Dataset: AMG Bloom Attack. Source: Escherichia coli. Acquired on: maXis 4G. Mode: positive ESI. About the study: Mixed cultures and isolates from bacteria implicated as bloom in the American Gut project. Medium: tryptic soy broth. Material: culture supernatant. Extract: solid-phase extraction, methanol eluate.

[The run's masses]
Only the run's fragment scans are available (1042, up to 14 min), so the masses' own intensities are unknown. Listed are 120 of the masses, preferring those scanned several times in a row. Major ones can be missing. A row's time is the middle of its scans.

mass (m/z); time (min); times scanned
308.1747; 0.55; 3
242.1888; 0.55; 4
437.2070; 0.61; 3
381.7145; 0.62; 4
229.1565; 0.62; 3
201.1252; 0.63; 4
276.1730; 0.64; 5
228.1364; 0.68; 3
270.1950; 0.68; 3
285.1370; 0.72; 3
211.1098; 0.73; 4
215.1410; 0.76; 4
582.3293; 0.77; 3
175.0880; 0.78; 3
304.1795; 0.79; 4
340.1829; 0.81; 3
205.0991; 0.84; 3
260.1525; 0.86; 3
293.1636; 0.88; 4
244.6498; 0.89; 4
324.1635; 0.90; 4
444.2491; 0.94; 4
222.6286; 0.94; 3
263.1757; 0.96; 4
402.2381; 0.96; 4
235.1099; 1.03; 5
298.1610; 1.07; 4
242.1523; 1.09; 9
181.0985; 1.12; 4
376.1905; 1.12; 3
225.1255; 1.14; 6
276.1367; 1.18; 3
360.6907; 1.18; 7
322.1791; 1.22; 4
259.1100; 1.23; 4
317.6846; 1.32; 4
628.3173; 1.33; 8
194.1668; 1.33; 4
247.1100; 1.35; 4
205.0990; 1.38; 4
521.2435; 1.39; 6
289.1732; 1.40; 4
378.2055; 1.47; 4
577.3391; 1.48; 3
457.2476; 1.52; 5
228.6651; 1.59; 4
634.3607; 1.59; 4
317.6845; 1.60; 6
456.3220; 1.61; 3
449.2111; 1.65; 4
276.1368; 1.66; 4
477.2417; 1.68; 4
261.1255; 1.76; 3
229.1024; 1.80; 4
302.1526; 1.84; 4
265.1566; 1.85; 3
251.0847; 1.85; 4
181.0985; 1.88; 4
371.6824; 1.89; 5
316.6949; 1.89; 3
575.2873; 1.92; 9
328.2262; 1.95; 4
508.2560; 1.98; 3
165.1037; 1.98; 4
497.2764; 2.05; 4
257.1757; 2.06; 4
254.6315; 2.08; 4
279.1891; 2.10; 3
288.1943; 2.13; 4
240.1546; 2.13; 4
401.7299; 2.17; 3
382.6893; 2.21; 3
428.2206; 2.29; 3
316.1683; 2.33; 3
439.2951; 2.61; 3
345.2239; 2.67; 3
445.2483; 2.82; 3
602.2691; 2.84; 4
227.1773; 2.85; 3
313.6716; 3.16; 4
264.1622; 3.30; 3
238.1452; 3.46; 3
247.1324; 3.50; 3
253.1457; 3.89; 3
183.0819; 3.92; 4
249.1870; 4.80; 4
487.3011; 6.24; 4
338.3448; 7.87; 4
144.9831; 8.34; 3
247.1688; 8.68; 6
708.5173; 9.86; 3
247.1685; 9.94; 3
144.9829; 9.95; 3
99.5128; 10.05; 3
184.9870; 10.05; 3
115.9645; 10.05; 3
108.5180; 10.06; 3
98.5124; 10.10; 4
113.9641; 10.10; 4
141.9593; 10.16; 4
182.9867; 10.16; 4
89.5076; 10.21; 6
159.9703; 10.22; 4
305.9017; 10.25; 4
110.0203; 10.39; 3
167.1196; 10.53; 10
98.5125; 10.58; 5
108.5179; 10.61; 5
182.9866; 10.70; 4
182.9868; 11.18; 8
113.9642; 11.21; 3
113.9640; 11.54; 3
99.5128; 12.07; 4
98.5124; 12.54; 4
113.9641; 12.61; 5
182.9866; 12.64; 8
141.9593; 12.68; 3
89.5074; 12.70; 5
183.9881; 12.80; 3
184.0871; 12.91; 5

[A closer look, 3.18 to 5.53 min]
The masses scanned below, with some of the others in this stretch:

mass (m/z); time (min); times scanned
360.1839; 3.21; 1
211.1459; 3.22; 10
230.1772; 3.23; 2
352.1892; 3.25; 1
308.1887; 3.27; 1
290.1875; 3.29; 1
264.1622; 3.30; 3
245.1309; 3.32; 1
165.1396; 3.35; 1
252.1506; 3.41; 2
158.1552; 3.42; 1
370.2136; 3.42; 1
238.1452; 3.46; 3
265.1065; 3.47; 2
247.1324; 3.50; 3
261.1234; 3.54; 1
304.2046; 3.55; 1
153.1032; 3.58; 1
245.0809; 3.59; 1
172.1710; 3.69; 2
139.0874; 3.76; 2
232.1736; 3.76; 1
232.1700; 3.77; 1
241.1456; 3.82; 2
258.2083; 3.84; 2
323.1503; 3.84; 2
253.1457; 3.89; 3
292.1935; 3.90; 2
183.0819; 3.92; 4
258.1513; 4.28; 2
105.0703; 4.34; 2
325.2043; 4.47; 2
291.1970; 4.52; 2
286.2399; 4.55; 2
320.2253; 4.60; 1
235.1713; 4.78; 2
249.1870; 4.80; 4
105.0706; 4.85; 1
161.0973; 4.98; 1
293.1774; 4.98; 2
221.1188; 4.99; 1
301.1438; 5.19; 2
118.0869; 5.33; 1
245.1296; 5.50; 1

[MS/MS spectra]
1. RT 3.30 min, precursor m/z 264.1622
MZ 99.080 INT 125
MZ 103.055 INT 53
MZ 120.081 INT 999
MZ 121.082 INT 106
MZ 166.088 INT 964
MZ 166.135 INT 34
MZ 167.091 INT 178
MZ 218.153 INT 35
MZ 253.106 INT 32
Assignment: Composition C15H22NO3+; not identified further. This scan alone may not settle the call.

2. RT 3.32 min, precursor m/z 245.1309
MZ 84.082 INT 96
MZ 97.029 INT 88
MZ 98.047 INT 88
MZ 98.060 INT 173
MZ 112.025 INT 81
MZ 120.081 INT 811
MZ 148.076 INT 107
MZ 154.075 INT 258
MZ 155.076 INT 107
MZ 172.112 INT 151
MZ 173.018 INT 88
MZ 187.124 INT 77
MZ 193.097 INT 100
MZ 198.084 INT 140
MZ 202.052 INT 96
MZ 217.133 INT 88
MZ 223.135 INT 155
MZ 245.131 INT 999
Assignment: By mass alone: 120.081 C8H10N+, 97.029 C5H5O2+, 84.082 C5H10N+. Tentative formulas, best first: C14H17N2O2+ 0.15.

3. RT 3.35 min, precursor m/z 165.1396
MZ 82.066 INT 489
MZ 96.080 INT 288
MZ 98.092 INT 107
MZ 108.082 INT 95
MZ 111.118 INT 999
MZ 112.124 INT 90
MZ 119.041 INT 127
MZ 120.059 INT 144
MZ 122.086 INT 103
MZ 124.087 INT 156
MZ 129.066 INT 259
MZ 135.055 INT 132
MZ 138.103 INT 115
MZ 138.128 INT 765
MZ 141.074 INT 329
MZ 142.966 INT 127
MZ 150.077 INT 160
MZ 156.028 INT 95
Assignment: Best ion formula, uncertain: C10H17N2+.
Assigned peaks: 82.066 C5H8N+ loss of C5H9N; 96.080 C6H10N+ loss of C4H7N; 108.082 C7H10N+ loss of C3H7N; 111.118 C8H15+ loss of C2H2N2; 138.128 C9H16N+ loss of HCN

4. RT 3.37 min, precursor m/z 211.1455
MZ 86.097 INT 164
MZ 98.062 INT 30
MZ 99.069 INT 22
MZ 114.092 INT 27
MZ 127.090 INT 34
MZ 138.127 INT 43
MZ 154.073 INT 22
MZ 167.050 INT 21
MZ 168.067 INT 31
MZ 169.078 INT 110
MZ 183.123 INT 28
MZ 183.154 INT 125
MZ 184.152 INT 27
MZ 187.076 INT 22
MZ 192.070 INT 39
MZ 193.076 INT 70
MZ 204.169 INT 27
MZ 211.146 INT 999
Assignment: By mass alone: 86.097 C5H12N+.

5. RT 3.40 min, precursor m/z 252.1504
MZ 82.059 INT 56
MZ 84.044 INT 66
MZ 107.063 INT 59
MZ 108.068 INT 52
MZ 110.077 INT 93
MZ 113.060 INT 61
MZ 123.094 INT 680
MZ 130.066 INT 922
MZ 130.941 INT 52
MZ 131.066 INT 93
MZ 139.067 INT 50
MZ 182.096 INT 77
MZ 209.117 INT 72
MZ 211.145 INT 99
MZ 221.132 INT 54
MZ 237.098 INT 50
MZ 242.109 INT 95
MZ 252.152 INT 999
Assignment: Best ion formula, uncertain: C16H18N3+. This scan alone may not settle the call.

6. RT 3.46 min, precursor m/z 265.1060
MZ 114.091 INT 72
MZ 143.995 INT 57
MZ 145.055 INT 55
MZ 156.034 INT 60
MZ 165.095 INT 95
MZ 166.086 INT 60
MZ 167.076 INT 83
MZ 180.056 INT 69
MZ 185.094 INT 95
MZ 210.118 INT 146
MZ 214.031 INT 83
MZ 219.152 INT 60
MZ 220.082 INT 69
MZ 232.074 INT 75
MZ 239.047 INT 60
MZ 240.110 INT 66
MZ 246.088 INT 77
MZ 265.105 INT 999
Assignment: Best ion formula, uncertain: C12H18NaO5+. This ion alone may not settle the call.

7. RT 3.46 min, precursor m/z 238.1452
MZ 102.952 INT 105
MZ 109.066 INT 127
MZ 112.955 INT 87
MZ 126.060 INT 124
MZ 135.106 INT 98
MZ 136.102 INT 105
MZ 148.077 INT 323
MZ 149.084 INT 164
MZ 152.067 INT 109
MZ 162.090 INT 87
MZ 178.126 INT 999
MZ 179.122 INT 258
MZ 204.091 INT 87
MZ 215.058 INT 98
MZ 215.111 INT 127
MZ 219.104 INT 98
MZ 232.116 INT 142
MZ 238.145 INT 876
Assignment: Composition C13H20NO3+; not identified further. This scan alone may not settle the call. Some main peaks are unassigned, so the spectrum may be mixed.

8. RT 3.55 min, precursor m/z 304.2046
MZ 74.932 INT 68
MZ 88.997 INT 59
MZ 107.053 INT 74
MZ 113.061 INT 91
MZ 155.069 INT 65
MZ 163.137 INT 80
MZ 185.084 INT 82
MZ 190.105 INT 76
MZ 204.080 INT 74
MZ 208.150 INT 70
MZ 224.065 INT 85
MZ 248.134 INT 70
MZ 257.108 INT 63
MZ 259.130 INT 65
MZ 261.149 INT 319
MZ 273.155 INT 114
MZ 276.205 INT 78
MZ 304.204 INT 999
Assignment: Best ion formula, uncertain: C17H26N3O2+. This scan alone may not settle the call.

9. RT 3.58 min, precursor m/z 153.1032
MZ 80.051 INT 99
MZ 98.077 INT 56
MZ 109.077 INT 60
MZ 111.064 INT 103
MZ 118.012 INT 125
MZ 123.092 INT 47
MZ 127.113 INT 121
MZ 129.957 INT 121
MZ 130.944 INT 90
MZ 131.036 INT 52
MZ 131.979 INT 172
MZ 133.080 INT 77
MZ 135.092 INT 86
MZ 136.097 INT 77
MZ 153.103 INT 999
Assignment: Best ion formula, uncertain: C8H13N2O+. This scan alone may not settle the call.

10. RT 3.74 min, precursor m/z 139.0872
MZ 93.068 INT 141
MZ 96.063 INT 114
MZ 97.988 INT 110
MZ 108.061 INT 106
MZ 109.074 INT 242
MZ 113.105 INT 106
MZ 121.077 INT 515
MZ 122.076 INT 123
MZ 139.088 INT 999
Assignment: Neutral losses: H2O to 121.077. Tentative formulas, best first: C7H11N2O+ 0.82. Top candidate: [M+H]+ of C7H10N2O. Under C7H11N2O+: assigned product ions: 121.077 C7H9N2+, 109.074 C6H9N2+.

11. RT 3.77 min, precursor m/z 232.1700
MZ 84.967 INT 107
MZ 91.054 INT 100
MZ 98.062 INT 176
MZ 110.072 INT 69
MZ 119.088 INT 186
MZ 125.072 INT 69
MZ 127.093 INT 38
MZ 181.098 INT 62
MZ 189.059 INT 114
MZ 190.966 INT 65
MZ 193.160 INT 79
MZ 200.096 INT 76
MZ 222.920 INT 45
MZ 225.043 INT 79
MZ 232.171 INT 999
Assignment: Best ion formula, uncertain: C15H22NO+. This scan alone may not settle the call.

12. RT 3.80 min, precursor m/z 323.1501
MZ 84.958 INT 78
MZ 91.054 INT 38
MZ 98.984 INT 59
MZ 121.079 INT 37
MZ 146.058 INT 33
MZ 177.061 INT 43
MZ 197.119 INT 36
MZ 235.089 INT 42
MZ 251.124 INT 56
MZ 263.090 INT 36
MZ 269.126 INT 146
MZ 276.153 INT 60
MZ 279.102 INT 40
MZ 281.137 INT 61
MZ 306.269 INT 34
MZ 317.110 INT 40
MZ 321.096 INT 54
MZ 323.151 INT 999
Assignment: Neutral losses: C2H2O to 281.137.

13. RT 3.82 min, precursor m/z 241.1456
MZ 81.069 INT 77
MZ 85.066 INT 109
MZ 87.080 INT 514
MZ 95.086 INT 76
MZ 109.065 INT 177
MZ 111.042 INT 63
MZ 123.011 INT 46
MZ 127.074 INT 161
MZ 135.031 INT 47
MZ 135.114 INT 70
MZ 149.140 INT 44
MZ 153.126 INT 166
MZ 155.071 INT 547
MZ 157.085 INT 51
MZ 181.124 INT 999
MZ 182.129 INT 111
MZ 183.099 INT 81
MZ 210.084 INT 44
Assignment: Best ion formula, uncertain: C13H21O4+.
Candidates for C13H20O4 [M+H]+, with the chance of each: 3,3-dimethyl-1,5-dioxacyclotridec-9-ene-6,13-dione, CC1(C)COC(=O)CCC=CCCC(=O)OC1: 0.09; 5,5-dimethyl-3,7-dioxabicyclo[7.2.2]tridecane-2,8-dione, CC1(C)COC(=O)C2CCC(CC2)C(=O)OC1: 0.04; not listed: 0.87
Assigned peaks: 81.069 C6H9+; 87.080 C5H11O+; 95.086 C7H11+; 109.065 C7H9O+; 111.042 C6H7O2+; 127.074 C7H11O2+; 153.126 C10H17O+ loss of C3H4O3; 155.071 C8H11O3+ loss of C5H10O; 157.085 C8H13O3+ loss of C5H8O; 181.124 C11H17O2+ loss of C2H4O2; 183.099 C10H15O3+ loss of C3H6O

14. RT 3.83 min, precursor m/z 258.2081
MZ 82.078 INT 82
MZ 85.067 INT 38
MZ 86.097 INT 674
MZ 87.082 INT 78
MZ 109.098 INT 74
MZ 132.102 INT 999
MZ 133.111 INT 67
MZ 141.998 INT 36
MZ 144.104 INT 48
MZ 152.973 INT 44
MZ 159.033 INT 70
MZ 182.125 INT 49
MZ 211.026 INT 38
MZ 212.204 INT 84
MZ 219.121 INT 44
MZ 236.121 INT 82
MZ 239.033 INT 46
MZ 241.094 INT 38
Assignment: C14H28NO3+; most likely C14H27NO3 as [M+H]+. No structure assigned. Likely class: Carboxylic acids and derivatives. This scan alone may not settle the call.
Candidates for C14H27NO3 [M+H]+, with the chance of each: Leu-C8:0, CCCCCCCC(=O)NC(CC(C)C)C(=O)O: 0.12; 2-(3,5-dimethylhexanoylamino)hexanoic acid, CCCCC(NC(=O)CC(C)CC(C)C)C(=O)O: 0.04; not listed: 0.84
Assigned peaks: 86.097 C5H12N+; 132.102 C6H14NO2+

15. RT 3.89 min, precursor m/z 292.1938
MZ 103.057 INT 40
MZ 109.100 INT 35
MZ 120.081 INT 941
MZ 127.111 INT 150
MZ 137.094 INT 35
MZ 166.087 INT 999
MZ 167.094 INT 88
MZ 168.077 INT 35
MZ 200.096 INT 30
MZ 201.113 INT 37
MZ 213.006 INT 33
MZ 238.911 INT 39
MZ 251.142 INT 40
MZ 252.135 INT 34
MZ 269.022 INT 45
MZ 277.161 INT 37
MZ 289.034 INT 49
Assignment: Tentatively Phe-C8:0, CCCCCCCC(=O)NC(Cc1ccccc1)C(=O)O (C17H25NO3, [M+H]+). Likely class: Carboxylic acids and derivatives.
Candidates for C17H25NO3 [M+H]+, with the chance of each: Phe-C8:0, CCCCCCCC(=O)NC(Cc1ccccc1)C(=O)O: 0.52; not listed: 0.48
Assigned peaks: 120.081 C8H10N+; 127.111 C8H15O+; 166.087 C9H12NO2+

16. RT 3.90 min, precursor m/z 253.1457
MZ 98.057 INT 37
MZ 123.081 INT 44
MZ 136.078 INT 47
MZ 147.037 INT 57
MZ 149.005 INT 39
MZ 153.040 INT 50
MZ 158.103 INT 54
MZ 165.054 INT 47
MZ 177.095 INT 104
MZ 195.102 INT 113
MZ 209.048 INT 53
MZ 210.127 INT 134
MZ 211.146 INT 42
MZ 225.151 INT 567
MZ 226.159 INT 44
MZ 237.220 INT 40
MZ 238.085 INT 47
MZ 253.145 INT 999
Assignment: Best ion formula, uncertain: C14H21O4+. This scan alone may not settle the call.

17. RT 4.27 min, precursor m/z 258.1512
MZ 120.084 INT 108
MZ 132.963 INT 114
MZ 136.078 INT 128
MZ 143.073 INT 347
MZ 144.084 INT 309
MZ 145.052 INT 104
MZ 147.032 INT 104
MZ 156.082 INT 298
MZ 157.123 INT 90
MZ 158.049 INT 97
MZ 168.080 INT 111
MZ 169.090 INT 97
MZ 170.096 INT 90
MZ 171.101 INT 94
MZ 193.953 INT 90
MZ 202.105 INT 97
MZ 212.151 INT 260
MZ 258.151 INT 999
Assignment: Best ion formula, uncertain: C16H20NO2+. This scan alone may not settle the call.

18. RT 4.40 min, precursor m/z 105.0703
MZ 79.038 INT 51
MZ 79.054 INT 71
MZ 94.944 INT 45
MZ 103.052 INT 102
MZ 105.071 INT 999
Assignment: Best ion formula, uncertain: C8H9+.

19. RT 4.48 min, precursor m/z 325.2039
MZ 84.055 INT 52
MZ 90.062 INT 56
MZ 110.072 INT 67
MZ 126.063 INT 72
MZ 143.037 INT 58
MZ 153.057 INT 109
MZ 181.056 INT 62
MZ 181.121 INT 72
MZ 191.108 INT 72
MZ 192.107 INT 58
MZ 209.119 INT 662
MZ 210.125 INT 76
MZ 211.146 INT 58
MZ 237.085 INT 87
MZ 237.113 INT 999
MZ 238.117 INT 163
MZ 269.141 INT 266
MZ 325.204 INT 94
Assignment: Best ion formula, uncertain: C18H29O5+. This scan alone may not settle the call.

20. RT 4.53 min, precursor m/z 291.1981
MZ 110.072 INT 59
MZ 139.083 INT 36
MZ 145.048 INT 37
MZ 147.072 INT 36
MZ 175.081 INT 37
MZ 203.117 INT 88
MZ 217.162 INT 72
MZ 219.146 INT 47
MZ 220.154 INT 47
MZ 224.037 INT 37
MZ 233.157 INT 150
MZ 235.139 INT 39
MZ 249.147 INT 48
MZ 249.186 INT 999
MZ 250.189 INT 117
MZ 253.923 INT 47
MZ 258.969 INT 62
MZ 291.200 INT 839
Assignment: Neutral losses: C2H2O to 249.186. Tentative formulas, best first: C18H27O3+ 0.10.

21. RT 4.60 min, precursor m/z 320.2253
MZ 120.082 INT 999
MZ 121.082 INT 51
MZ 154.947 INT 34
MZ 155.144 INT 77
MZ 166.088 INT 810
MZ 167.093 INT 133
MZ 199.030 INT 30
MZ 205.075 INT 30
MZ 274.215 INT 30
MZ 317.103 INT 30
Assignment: Likely Phe-C10:0, CCCCCCCCCC(=O)NC(Cc1ccccc1)C(=O)O (C19H29NO3, [M+H]+). Likely class: Carboxylic acids and derivatives.
Candidates for C19H29NO3 [M+H]+, with the chance of each: Phe-C10:0, CCCCCCCCCC(=O)NC(Cc1ccccc1)C(=O)O: 0.73; not listed: 0.27
Assigned peaks: 120.082 C8H10N+ phenylalanine immonium; 155.144 C10H19O+ from *C(=O)CCCCCCCCC

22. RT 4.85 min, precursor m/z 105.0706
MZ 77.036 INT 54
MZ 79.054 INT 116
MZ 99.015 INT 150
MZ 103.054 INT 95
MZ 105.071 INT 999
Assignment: Best ion formula, uncertain: C8H9+.

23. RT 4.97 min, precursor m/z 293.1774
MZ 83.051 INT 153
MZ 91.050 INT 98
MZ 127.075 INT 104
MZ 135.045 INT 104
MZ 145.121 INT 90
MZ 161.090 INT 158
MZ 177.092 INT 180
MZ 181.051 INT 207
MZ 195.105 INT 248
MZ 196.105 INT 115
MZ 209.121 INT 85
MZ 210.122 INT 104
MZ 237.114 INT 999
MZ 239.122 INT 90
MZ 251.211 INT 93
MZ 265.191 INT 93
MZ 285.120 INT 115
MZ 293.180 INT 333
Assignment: Best ion formula, uncertain: C17H25O4+. This scan alone may not settle the call.

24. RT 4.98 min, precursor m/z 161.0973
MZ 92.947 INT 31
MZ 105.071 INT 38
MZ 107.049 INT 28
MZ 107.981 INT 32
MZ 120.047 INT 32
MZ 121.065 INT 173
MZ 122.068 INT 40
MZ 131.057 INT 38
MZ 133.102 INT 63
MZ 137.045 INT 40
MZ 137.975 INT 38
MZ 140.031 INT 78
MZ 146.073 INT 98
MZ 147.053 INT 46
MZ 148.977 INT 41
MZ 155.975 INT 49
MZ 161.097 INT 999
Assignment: Best ion formula, uncertain: C11H13O+. This scan alone may not settle the call.

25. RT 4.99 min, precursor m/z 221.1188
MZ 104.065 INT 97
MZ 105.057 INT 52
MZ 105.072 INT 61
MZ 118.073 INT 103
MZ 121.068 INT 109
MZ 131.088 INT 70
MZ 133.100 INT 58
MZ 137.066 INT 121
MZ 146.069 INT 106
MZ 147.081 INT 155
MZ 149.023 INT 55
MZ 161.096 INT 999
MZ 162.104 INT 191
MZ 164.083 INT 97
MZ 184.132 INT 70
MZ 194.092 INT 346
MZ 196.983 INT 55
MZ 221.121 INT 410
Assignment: Best ion formula, uncertain: C13H17O3+.
Assigned peaks: 133.100 C10H13+ loss of C3H4O3; 147.081 C10H11O+ loss of C3H6O2; 149.023 C8H5O3+ loss of C5H12; 161.096 C11H13O+ loss of C2H4O2

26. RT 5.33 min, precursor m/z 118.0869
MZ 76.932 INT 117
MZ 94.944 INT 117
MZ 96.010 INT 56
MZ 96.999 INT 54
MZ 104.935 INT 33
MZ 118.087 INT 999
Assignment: Best ion formula, uncertain: C5H12NO2+.

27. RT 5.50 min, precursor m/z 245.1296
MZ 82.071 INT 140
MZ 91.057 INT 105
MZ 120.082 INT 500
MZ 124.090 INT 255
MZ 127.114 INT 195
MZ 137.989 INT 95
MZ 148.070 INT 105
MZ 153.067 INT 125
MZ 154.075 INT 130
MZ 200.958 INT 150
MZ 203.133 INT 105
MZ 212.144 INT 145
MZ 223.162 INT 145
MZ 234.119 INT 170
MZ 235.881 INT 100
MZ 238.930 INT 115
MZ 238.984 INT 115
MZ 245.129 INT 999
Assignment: Best ion formula, uncertain: C14H17N2O2+. This scan alone may not settle the call.

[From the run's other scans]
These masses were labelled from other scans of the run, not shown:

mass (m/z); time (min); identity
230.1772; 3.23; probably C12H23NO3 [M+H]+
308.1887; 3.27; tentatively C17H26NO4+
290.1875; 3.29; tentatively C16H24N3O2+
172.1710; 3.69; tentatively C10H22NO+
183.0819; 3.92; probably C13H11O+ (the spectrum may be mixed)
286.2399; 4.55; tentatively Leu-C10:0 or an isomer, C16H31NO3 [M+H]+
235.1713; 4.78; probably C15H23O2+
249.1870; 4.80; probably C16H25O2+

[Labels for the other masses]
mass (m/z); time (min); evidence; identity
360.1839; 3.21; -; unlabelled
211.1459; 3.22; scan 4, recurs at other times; unlabelled (perhaps background, or a peak's tail)
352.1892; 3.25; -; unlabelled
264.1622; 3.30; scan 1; probably C15H22NO3+
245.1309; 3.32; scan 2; unlabelled
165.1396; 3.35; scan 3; tentatively C10H17N2+
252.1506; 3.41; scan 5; tentatively C16H18N3+
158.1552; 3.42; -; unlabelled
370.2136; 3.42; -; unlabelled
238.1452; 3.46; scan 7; probably C13H20NO3+ (the spectrum may be mixed)
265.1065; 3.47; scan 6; tentatively C12H18NaO5+
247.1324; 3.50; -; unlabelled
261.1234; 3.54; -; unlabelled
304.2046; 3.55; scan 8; tentatively C17H26N3O2+
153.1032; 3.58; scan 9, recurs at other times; tentatively C8H13N2O+ (perhaps background, or a peak's tail)
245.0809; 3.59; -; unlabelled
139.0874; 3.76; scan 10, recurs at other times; unlabelled (perhaps background, or a peak's tail)
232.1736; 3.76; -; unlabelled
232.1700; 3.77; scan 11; tentatively C15H22NO+
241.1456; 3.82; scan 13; tentatively C13H21O4+
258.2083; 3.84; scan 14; probably C14H27NO3 [M+H]+
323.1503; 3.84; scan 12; unlabelled
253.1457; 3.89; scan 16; tentatively C14H21O4+
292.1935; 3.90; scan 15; tentatively Phe-C8:0, C17H25NO3 [M+H]+
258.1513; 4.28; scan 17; tentatively C16H20NO2+
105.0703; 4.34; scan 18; tentatively C8H9+
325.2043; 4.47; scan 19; tentatively C18H29O5+
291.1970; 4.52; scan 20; unlabelled
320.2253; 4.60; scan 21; likely Phe-C10:0, C19H29NO3 [M+H]+
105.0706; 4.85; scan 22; tentatively C8H9+
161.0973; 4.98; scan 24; tentatively C11H13O+
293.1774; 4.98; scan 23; tentatively C17H25O4+
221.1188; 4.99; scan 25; tentatively C13H17O3+
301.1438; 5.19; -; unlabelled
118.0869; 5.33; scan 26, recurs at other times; tentatively C5H12NO2+ (perhaps background, or a peak's tail)
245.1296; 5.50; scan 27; tentatively C14H17N2O2+